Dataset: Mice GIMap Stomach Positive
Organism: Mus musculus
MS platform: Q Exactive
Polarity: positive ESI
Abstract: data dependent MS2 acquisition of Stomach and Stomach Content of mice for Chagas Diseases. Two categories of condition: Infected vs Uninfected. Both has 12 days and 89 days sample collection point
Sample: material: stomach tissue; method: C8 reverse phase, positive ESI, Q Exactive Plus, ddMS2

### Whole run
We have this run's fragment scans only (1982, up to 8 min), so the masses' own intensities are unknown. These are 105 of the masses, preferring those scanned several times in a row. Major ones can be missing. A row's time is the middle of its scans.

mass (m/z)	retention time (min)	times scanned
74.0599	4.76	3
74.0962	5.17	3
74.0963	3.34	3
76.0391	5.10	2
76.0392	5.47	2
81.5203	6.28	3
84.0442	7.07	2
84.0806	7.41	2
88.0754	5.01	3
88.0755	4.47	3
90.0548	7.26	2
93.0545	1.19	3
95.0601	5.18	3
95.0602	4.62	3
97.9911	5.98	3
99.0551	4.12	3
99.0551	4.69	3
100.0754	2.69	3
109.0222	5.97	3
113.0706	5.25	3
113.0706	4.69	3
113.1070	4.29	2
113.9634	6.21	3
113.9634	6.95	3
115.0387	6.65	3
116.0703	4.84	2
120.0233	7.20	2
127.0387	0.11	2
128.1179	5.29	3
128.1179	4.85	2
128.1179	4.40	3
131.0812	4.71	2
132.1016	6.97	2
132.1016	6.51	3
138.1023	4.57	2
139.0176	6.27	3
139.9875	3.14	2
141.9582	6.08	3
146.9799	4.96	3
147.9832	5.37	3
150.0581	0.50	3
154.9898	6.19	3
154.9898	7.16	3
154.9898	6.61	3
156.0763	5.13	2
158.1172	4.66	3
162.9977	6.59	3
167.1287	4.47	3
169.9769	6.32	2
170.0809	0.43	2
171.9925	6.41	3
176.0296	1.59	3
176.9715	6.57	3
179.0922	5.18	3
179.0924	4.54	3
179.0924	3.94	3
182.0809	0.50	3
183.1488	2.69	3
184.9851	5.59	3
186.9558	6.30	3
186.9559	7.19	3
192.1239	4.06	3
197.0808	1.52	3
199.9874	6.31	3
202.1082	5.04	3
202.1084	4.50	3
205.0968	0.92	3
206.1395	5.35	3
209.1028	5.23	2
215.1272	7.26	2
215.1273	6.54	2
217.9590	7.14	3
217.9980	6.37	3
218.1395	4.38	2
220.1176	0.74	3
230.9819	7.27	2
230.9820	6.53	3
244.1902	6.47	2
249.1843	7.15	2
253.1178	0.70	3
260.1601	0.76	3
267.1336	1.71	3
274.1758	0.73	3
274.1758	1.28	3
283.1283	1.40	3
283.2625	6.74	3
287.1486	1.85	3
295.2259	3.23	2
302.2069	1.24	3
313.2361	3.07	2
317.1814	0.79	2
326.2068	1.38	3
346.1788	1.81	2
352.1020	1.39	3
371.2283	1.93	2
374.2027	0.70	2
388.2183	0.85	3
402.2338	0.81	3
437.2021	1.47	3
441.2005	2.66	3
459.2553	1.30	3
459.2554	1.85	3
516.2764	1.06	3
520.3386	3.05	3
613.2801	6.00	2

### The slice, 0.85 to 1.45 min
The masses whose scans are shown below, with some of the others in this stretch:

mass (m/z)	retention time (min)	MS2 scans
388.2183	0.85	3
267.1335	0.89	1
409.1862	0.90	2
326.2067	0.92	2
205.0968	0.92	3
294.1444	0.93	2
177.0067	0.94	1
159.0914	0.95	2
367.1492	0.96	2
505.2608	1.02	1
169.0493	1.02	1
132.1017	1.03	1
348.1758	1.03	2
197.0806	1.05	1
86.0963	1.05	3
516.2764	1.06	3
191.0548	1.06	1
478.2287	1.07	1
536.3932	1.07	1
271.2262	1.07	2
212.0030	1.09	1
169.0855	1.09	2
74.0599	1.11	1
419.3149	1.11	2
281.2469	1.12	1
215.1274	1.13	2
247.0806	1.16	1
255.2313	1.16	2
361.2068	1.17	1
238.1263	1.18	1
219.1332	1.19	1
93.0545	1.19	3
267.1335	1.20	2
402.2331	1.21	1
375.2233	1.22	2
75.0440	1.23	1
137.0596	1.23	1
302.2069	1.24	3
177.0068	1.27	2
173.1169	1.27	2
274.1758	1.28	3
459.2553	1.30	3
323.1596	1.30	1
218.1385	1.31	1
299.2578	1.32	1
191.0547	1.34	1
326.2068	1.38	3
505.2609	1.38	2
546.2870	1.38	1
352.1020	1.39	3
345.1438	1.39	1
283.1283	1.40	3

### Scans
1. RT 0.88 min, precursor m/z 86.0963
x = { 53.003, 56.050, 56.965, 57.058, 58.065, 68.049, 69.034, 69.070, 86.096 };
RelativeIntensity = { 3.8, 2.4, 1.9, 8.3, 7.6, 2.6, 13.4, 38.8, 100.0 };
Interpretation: Ion C5H12N+, likely [M+H]+ of C5H11N; structure open.
Fragment ions: 56.050 C3H6N+ (loss of C2H6); 58.065 C3H8N+ (loss of C2H4); 69.070 C5H9+ (loss of NH3); 86.096 C5H12N+ precursor
Chance of each structure for C5H11N [M+H]+: pentan-2-imine, CCCC(C)=N (5%); Piperidine, C1CCNCC1 (5%); 2-methylbutan-1-imine, CCC(C)C=N (3%); other (87%)

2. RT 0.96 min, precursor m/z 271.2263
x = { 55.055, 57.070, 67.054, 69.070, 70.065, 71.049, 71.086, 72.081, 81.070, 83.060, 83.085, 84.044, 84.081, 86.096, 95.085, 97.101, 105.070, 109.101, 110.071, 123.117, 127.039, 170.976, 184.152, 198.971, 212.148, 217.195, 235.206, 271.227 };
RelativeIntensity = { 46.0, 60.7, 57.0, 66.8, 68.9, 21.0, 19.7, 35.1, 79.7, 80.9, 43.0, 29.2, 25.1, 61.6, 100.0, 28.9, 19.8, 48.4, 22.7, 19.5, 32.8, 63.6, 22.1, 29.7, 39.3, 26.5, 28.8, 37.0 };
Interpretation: Losses from the precursor: 2 H2O to 235.206, 3 H2O to 217.195. Fragments with one fitting formula: 123.117 C9H15+, 109.101 C8H13+, 97.101 C7H13+, 95.085 C7H11+, 83.085 C6H11+, 81.070 C6H9+, 71.086 C5H11+, 71.049 C4H7O+, 70.065 C4H8N+, 69.070 C5H9+, 67.054 C5H7+, 57.070 C4H9+, 55.055 C4H7+. Possible markers: 70.065 (proline immonium). Formula: undetermined. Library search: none.

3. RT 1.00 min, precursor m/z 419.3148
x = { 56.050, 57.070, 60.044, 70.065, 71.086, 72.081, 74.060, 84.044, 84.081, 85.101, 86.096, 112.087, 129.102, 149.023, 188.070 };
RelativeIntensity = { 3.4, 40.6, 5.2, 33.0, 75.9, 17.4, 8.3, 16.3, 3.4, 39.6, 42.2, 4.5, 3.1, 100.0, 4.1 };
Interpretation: Fragments with one fitting formula: 86.096 C5H12N+, 85.101 C6H13+, 84.044 C4H6NO+, 74.060 C3H8NO+, 72.081 C4H10N+, 71.086 C5H11+, 70.065 C4H8N+, 60.044 C2H6NO+, 57.070 C4H9+. Possible markers: 86.096 (leucine or isoleucine immonium), 84.044 (glutamate or glutamine fragment), 70.065 (proline immonium). Formula: undetermined. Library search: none.

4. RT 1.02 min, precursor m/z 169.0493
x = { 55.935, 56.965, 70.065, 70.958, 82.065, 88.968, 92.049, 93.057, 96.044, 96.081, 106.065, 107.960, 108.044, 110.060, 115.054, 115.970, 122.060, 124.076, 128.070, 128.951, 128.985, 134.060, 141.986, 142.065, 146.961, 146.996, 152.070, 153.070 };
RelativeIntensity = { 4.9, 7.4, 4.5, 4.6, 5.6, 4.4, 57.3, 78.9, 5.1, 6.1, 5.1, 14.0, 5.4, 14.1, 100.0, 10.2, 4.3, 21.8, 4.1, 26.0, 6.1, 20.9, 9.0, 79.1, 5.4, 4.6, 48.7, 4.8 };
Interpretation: Best ion formula, uncertain: C8H9O4+. This scan alone may not settle the call. Much of the strong signal is not assigned to this ion.

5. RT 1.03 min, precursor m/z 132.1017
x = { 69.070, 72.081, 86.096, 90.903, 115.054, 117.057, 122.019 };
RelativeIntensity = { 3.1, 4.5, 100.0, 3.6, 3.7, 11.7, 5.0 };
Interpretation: Tentatively Leucine, CC(C)CC(N)C(=O)O or a related isomer (C6H13NO2, [M+H]+). Likely class: Carboxylic acids and derivatives.
Fragment ions: 72.081 C4H10N+ (loss of C2H4O2); 86.096 C5H12N+ (loss of CH2O2)

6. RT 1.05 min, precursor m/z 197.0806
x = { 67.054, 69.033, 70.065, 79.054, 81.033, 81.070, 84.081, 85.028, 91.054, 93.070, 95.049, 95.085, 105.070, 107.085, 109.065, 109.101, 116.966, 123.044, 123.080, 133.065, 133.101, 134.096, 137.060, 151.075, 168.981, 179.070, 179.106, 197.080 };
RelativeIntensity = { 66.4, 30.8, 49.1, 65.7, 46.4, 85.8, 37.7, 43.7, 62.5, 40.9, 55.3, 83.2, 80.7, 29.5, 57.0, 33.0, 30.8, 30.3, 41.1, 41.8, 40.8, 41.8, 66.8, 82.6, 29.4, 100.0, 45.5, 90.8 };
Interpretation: Losses from the precursor: H2O to 179.070, CH2O2 to 151.075, C2H4O2 to 137.060, CH2O2 + H2O to 133.065. Fragments with one fitting formula: 151.075 C9H11O2+, 137.060 C8H9O2+, 134.096 C9H12N+, 123.080 C8H11O+, 123.044 C7H7O2+, 109.101 C8H13+, 109.065 C7H9O+, 107.085 C8H11+, 105.070 C8H9+, 95.085 C7H11+, 95.049 C6H7O+, 93.070 C7H9+, 91.054 C7H7+, 85.028 C4H5O2+, 81.070 C6H9+, 81.033 C5H5O+, 79.054 C6H7+, 69.033 C4H5O+, 67.054 C5H7+. Possible markers: 91.054 (benzyl or tropylium). Formula: undetermined. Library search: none.

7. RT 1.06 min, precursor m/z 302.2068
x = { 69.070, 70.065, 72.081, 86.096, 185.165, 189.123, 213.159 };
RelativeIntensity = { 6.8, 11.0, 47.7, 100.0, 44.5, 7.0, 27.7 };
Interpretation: Tentatively Ile-Val-Ala, CCC(C)C(N)C(=O)NC(C(=O)NC(C)C(=O)O)C(C)C or a related isomer (C14H27N3O4, [M+H]+).
Fragment ions: 69.070 C5H9+; 70.065 C4H8N+; 72.081 C4H10N+; 86.096 C5H12N+; 185.165 C10H21N2O+ (loss of C4H7NO3); 189.123 C8H17N2O3+ (loss of C6H11NO); 213.159 C11H21N2O2+ (loss of C3H7NO2)
Chance of each structure for C14H27N3O4 [M+H]+: Ile-Val-Ala, CCC(C)C(N)C(=O)NC(C(=O)NC(C)C(=O)O)C(C)C (24%); Val-Ile-Ala, CCC(C)C(NC(=O)C(N)C(C)C)C(=O)NC(C)C(=O)O (4%); Leu-Val-Ala, CC(C)CC(N)C(=O)NC(C(=O)NC(C)C(=O)O)C(C)C (3%); other (69%)

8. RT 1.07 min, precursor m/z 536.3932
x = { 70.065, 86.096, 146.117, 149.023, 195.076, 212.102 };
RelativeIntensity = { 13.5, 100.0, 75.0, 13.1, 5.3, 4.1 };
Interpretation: Best ion formula, uncertain: C31H54NO6+.
Fragment ions: 70.065 C4H8N+; 86.096 C5H12N+; 146.117 C7H16NO2+; 149.023 C8H5O3+

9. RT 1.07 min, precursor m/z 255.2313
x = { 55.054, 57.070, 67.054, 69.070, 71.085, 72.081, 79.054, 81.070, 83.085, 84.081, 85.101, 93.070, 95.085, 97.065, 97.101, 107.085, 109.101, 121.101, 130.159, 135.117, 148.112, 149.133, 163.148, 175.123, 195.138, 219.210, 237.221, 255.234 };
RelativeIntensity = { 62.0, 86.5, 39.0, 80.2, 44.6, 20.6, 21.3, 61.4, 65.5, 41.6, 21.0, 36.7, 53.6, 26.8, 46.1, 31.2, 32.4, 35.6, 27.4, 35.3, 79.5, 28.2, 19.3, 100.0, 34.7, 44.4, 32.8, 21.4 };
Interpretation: Losses from the precursor: H2O to 237.221, 2 H2O to 219.210. Fragments with one fitting formula: 109.101 C8H13+, 97.101 C7H13+, 97.065 C6H9O+, 95.085 C7H11+, 85.101 C6H13+, 83.085 C6H11+, 81.070 C6H9+, 71.085 C5H11+, 69.070 C5H9+, 67.054 C5H7+, 57.070 C4H9+, 55.054 C4H7+. Formula: undetermined. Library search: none.

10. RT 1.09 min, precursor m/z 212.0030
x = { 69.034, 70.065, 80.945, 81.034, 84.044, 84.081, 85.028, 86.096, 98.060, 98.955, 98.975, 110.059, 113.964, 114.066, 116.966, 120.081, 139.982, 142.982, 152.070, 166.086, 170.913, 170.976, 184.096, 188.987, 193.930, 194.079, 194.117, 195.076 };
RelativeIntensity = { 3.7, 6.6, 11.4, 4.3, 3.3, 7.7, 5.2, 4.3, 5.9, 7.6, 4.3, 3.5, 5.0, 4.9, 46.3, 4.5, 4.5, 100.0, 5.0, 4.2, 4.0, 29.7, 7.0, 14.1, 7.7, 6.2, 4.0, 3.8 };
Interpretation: Fragments with one fitting formula: 85.028 C4H5O2+. Formula: undetermined. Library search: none.

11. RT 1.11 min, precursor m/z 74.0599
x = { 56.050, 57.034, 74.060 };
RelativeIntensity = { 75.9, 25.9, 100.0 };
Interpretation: Tentatively Aminoacetone, CC(=O)CN (C3H7NO, [M+H]+).
Fragment ions: 56.050 C3H6N+ (loss of H2O); 57.034 C3H5O+ (loss of NH3); 74.060 C3H8NO+ precursor
Chance of each structure for C3H7NO [M+H]+: Aminoacetone, CC(=O)CN (52%); other (48%)

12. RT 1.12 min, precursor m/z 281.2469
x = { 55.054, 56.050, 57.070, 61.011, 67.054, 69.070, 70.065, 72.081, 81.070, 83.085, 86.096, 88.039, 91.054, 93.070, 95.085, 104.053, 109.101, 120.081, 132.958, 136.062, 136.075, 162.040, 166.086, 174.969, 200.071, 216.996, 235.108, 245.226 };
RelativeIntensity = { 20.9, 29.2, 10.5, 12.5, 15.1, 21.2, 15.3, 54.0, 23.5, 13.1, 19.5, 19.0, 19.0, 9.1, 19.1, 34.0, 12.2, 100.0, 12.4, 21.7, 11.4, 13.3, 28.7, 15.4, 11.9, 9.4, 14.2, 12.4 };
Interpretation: Losses from the precursor: 2 H2O to 245.226. Fragments with one fitting formula: 109.101 C8H13+, 95.085 C7H11+, 93.070 C7H9+, 83.085 C6H11+, 81.070 C6H9+, 72.081 C4H10N+, 70.065 C4H8N+, 69.070 C5H9+, 67.054 C5H7+, 57.070 C4H9+, 56.050 C3H6N+, 55.054 C4H7+. Possible markers: 70.065 (proline immonium). Formula: undetermined. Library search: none.

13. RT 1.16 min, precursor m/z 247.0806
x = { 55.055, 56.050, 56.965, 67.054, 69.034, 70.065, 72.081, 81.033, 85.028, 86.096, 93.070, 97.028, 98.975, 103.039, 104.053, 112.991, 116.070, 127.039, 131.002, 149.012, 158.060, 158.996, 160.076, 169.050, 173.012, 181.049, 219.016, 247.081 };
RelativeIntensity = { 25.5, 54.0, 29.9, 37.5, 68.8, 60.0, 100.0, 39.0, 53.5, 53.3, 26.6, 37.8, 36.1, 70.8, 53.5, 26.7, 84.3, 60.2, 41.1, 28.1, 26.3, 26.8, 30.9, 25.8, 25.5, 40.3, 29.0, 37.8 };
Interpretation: Losses from the precursor: C6H10O5 to 85.028. Fragments with one fitting formula: 169.050 C8H9O4+, 127.039 C6H7O3+, 116.070 C5H10NO2+, 103.039 C4H7O3+, 97.028 C5H5O2+, 93.070 C7H9+, 85.028 C4H5O2+, 81.033 C5H5O+, 72.081 C4H10N+, 70.065 C4H8N+, 69.034 C4H5O+, 67.054 C5H7+, 56.050 C3H6N+, 55.055 C4H7+. Possible markers: 70.065 (proline immonium). Formula: undetermined. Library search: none.

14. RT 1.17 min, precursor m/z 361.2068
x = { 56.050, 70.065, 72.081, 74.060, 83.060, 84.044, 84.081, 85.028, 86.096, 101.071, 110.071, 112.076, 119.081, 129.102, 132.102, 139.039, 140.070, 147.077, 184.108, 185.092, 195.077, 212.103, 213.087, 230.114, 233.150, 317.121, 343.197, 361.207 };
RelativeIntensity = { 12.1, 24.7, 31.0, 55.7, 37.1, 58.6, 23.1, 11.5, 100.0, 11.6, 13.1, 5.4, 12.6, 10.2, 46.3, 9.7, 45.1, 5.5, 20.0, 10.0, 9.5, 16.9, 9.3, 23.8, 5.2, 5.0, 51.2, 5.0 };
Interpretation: Tentatively Gln-Thr-Leu, CC(C)CC(NC(=O)C(NC(=O)C(N)CCC(N)=O)C(C)O)C(=O)O or a related isomer (C15H28N4O6, [M+H]+).
Fragment ions: 56.050 C3H6N+; 70.065 C4H8N+; 72.081 C4H10N+; 74.060 C3H8NO+; 83.060 C4H7N2+; 84.044 C4H6NO+; 84.081 C5H10N+; 85.028 C4H5O2+; 86.096 C5H12N+; 101.071 C4H9N2O+; 110.071 C5H8N3+; 112.076 C6H10NO+; 119.081 C4H11N2O2+; 129.102 C6H13N2O+; 132.102 C6H14NO2+; 139.039 C7H7O3+; 140.070 C7H10NO2+; 147.077 C5H11N2O3+; 184.108 C8H14N3O2+ (loss of C7H15NO4); 185.092 C8H13N2O3+ (loss of C7H16N2O3); 195.077 C9H11N2O3+; 212.103 C9H14N3O3+ (loss of C6H15NO3); 213.087 C9H13N2O4+ (loss of C6H16N2O2); 230.114 C9H16N3O4+ (loss of C6H13NO2); 233.150 C10H21N2O4+ (loss of C5H8N2O2); 343.197 C15H27N4O5+ (loss of H2O); 361.207 C15H29N4O6+ precursor
Chance of each structure for C15H28N4O6 [M+H]+: Gln-Thr-Leu, CC(C)CC(NC(=O)C(NC(=O)C(N)CCC(N)=O)C(C)O)C(=O)O (30%); Gln-Thr-Ile, CCC(C)C(NC(=O)C(NC(=O)C(N)CCC(N)=O)C(C)O)C(=O)O (11%); other (59%)

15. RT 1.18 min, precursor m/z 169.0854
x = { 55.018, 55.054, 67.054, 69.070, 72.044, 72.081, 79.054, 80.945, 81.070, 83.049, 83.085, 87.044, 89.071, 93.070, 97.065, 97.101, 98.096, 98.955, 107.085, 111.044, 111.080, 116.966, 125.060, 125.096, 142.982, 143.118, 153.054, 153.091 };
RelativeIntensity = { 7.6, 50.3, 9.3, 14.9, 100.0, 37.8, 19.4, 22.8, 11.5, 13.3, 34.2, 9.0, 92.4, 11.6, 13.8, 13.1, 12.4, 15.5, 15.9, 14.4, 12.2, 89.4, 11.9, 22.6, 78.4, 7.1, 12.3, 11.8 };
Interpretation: Best ion formula, uncertain: C9H13O3+. Much of the strong signal is not assigned to this ion.

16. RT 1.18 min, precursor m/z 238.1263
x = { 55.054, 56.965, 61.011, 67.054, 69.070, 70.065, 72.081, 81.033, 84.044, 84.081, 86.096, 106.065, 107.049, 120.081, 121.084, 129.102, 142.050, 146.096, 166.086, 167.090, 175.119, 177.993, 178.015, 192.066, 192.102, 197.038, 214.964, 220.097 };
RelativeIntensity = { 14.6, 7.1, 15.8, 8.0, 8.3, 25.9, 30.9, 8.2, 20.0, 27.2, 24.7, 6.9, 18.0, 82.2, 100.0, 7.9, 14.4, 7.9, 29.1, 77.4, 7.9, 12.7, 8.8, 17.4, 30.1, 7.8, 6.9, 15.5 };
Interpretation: Ion C12H17N2O3+, likely [M+H]+ of C12H16N2O3; structure open. The selected precursor is its M+1 isotope peak.

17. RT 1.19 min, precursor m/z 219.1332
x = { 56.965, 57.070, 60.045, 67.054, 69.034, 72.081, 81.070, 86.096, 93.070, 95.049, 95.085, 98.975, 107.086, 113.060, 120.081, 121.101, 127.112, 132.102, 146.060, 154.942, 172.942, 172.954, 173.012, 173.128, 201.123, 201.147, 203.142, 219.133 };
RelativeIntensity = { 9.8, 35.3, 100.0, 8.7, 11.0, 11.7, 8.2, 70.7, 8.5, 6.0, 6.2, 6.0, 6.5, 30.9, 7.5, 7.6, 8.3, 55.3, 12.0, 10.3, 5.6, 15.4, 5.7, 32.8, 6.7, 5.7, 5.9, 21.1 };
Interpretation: Best ion formula, uncertain: C9H19N2O4+. This scan alone may not settle the call.
Fragment ions: 57.070 C4H9+ (loss of C5H10N2O4); 60.045 C2H6NO+ (loss of C7H13NO3); 67.054 C5H7+ (loss of C4H12N2O4); 69.034 C4H5O+ (loss of C5H14N2O3); 72.081 C4H10N+ (loss of C5H9NO4); 81.070 C6H9+ (loss of C3H10N2O4); 86.096 C5H12N+ (loss of C4H7NO4); 93.070 C7H9+; 95.049 C6H7O+; 95.085 C7H11+ (loss of C2H8N2O4); 107.086 C8H11+; 113.060 C6H9O2+ (loss of C3H10N2O2); 120.081 C8H10N+; 127.112 C8H15O+ (loss of CH4N2O3); 132.102 C6H14NO2+ (loss of C3H5NO2); 173.128 C8H17N2O2+ (loss of CH2O2); 201.123 C9H17N2O3+ (loss of H2O); 219.133 C9H19N2O4+ precursor

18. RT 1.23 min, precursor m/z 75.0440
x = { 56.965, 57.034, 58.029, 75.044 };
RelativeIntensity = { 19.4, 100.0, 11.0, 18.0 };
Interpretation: Ion C3H7O2+, likely [M+H]+ of C3H6O2; structure open.
Fragment ions: 57.034 C3H5O+ (loss of H2O); 75.044 C3H7O2+ precursor
Chance of each structure: propionate, CCC(=O)O as [M+H]+ (21%); Reuterin, O=CCCO as [M+H]+ (13%); Hydroxyacetone, CC(=O)CO as [M+H]+ (11%); Glycerol, OCC(O)CO as [M+H-H2O]+ (5%); other (50%)

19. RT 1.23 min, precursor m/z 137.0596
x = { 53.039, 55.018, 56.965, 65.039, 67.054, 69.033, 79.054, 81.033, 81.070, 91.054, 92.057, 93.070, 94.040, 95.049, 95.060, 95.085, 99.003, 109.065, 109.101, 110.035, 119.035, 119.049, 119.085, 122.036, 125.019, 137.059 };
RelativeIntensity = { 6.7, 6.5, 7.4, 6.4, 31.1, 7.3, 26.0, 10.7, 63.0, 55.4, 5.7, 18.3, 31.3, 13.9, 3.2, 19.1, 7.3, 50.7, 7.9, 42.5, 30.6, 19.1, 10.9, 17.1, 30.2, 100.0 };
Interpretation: Ion C8H9O2+, likely [M+H]+ of C8H8O2; structure open.
Fragment ions: 53.039 C4H5+ (loss of C4H4O2); 55.018 C3H3O+ (loss of C5H6O); 65.039 C5H5+ (loss of C3H4O2); 67.054 C5H7+ (loss of C3H2O2); 69.033 C4H5O+ (loss of C4H4O); 79.054 C6H7+ (loss of C2H2O2); 81.033 C5H5O+ (loss of C3H4O); 81.070 C6H9+ (loss of C2O2); 91.054 C7H7+ (loss of CH2O2); 93.070 C7H9+ (loss of CO2); 95.049 C6H7O+ (loss of C2H2O); 109.065 C7H9O+ (loss of CO); 119.049 C8H7O+ (loss of H2O); 122.036 C7H6O2+•; 137.059 C8H9O2+ precursor
Chance of each structure for C8H8O2 [M+H]+: Phenylacetic acid, O=C(O)Cc1ccccc1 (10%); 4-Hydroxyphenylacetaldehyde, O=CCc1ccc(O)cc1 (4%); other (86%)

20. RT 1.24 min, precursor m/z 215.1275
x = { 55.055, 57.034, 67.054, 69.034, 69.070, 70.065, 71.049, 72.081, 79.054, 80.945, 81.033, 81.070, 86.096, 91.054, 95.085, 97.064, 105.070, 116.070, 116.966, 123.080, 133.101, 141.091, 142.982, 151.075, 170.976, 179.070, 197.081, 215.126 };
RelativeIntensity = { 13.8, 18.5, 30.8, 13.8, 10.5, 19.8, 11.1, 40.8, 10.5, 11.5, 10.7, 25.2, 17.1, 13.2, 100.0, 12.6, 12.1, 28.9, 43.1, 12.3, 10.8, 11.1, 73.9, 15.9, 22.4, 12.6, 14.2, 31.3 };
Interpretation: Losses from the precursor: C6H10O4 to 69.070. Fragments with one fitting formula: 141.091 C8H13O2+, 123.080 C8H11O+, 97.064 C6H9O+, 95.085 C7H11+, 86.096 C5H12N+, 81.070 C6H9+, 81.033 C5H5O+, 79.054 C6H7+, 72.081 C4H10N+, 71.049 C4H7O+, 70.065 C4H8N+, 69.070 C5H9+, 69.034 C4H5O+, 67.054 C5H7+, 57.034 C3H5O+, 55.055 C4H7+. Possible markers: 86.096 (leucine or isoleucine immonium), 70.065 (proline immonium). Formula: undetermined. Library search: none.

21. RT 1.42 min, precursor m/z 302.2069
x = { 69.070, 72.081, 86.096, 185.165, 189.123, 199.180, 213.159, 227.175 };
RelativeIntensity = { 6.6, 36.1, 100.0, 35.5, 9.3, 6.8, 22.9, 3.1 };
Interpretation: Tentatively Ile-Val-Ala, CCC(C)C(N)C(=O)NC(C(=O)NC(C)C(=O)O)C(C)C or a related isomer (C14H27N3O4, [M+H]+).
Fragment ions: 69.070 C5H9+; 72.081 C4H10N+; 86.096 C5H12N+; 185.165 C10H21N2O+ (loss of C4H7NO3); 189.123 C8H17N2O3+ (loss of C6H11NO); 199.180 C11H23N2O+ (loss of C3H5NO3); 213.159 C11H21N2O2+ (loss of C3H7NO2)
Chance of each structure for C14H27N3O4 [M+H]+: Ile-Val-Ala, CCC(C)C(N)C(=O)NC(C(=O)NC(C)C(=O)O)C(C)C (24%); Val-Ile-Ala, CCC(C)C(NC(=O)C(N)C(C)C)C(=O)NC(C)C(=O)O (4%); Leu-Val-Ala, CC(C)CC(N)C(=O)NC(C(=O)NC(C)C(=O)O)C(C)C (3%); other (69%)

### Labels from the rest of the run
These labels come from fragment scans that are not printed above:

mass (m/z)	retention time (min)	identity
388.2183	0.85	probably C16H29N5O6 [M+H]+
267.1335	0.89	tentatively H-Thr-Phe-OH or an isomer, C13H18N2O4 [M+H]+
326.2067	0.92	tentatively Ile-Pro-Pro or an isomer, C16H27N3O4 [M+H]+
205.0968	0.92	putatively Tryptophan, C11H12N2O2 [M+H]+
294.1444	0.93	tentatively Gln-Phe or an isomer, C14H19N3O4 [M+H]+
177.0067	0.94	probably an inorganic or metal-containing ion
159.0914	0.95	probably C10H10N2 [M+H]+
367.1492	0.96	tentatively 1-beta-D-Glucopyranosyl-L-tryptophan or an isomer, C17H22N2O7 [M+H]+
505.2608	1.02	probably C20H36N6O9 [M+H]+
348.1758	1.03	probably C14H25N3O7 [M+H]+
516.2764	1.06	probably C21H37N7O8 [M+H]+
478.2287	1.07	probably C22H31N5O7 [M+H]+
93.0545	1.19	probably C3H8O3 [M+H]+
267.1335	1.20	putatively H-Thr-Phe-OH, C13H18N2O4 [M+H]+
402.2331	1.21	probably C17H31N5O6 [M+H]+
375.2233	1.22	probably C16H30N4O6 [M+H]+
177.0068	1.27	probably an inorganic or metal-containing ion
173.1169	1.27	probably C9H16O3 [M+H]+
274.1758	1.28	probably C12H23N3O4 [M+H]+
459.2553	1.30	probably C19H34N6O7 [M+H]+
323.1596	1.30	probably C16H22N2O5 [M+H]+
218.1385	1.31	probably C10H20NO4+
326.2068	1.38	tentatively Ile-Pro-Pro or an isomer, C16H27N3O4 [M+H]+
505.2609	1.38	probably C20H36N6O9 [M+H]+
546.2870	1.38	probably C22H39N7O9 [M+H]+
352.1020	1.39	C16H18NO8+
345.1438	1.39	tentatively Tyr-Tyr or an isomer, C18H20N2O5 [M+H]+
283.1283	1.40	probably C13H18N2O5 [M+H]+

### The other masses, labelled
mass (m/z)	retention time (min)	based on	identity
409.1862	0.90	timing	probably [2M+H]+ of the molecule that gives 205.0968 (putatively Tryptophan)
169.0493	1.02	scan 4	tentatively C8H9O4+ (the spectrum may be mixed)
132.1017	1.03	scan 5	tentatively Leucine or an isomer, C6H13NO2 [M+H]+
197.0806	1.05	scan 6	unassigned
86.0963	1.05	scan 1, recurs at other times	probably C5H11N [M+H]+ (perhaps background, or a peak's tail)
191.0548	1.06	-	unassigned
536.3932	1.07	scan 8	tentatively C31H54NO6+
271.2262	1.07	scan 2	unassigned
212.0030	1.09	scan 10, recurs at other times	unassigned (perhaps background, or a peak's tail)
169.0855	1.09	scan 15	tentatively C9H13O3+ (the spectrum may be mixed)
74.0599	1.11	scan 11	tentatively Aminoacetone, C3H7NO [M+H]+
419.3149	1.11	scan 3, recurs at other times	unassigned (perhaps background, or a peak's tail)
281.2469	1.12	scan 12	unassigned
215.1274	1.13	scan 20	unassigned
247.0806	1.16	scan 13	unassigned
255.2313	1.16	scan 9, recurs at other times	unassigned (perhaps background, or a peak's tail)
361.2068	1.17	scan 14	tentatively Gln-Thr-Leu or an isomer, C15H28N4O6 [M+H]+
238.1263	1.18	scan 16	perhaps an isotope peak of C12H17N2O3+
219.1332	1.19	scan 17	tentatively C9H19N2O4+
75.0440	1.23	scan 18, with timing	probably [M+H-H2O]+ of the molecule that gives 93.0545 (C3H8O3)
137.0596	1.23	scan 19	probably C8H8O2 [M+H]+
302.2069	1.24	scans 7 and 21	tentatively Ile-Val-Ala or an isomer, C14H27N3O4 [M+H]+
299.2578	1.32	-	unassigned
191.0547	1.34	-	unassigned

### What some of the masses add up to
- At 0.92 min, 2 masses probably come from one molecule, putatively Tryptophan (C11H12N2O2): 205.0968 [M+H]+ and 409.1862 [2M+H]+.
- At 1.19 min, 2 masses probably come from one molecule, C3H8O3: 93.0545 [M+H]+ and 75.0440 [M+H-H2O]+.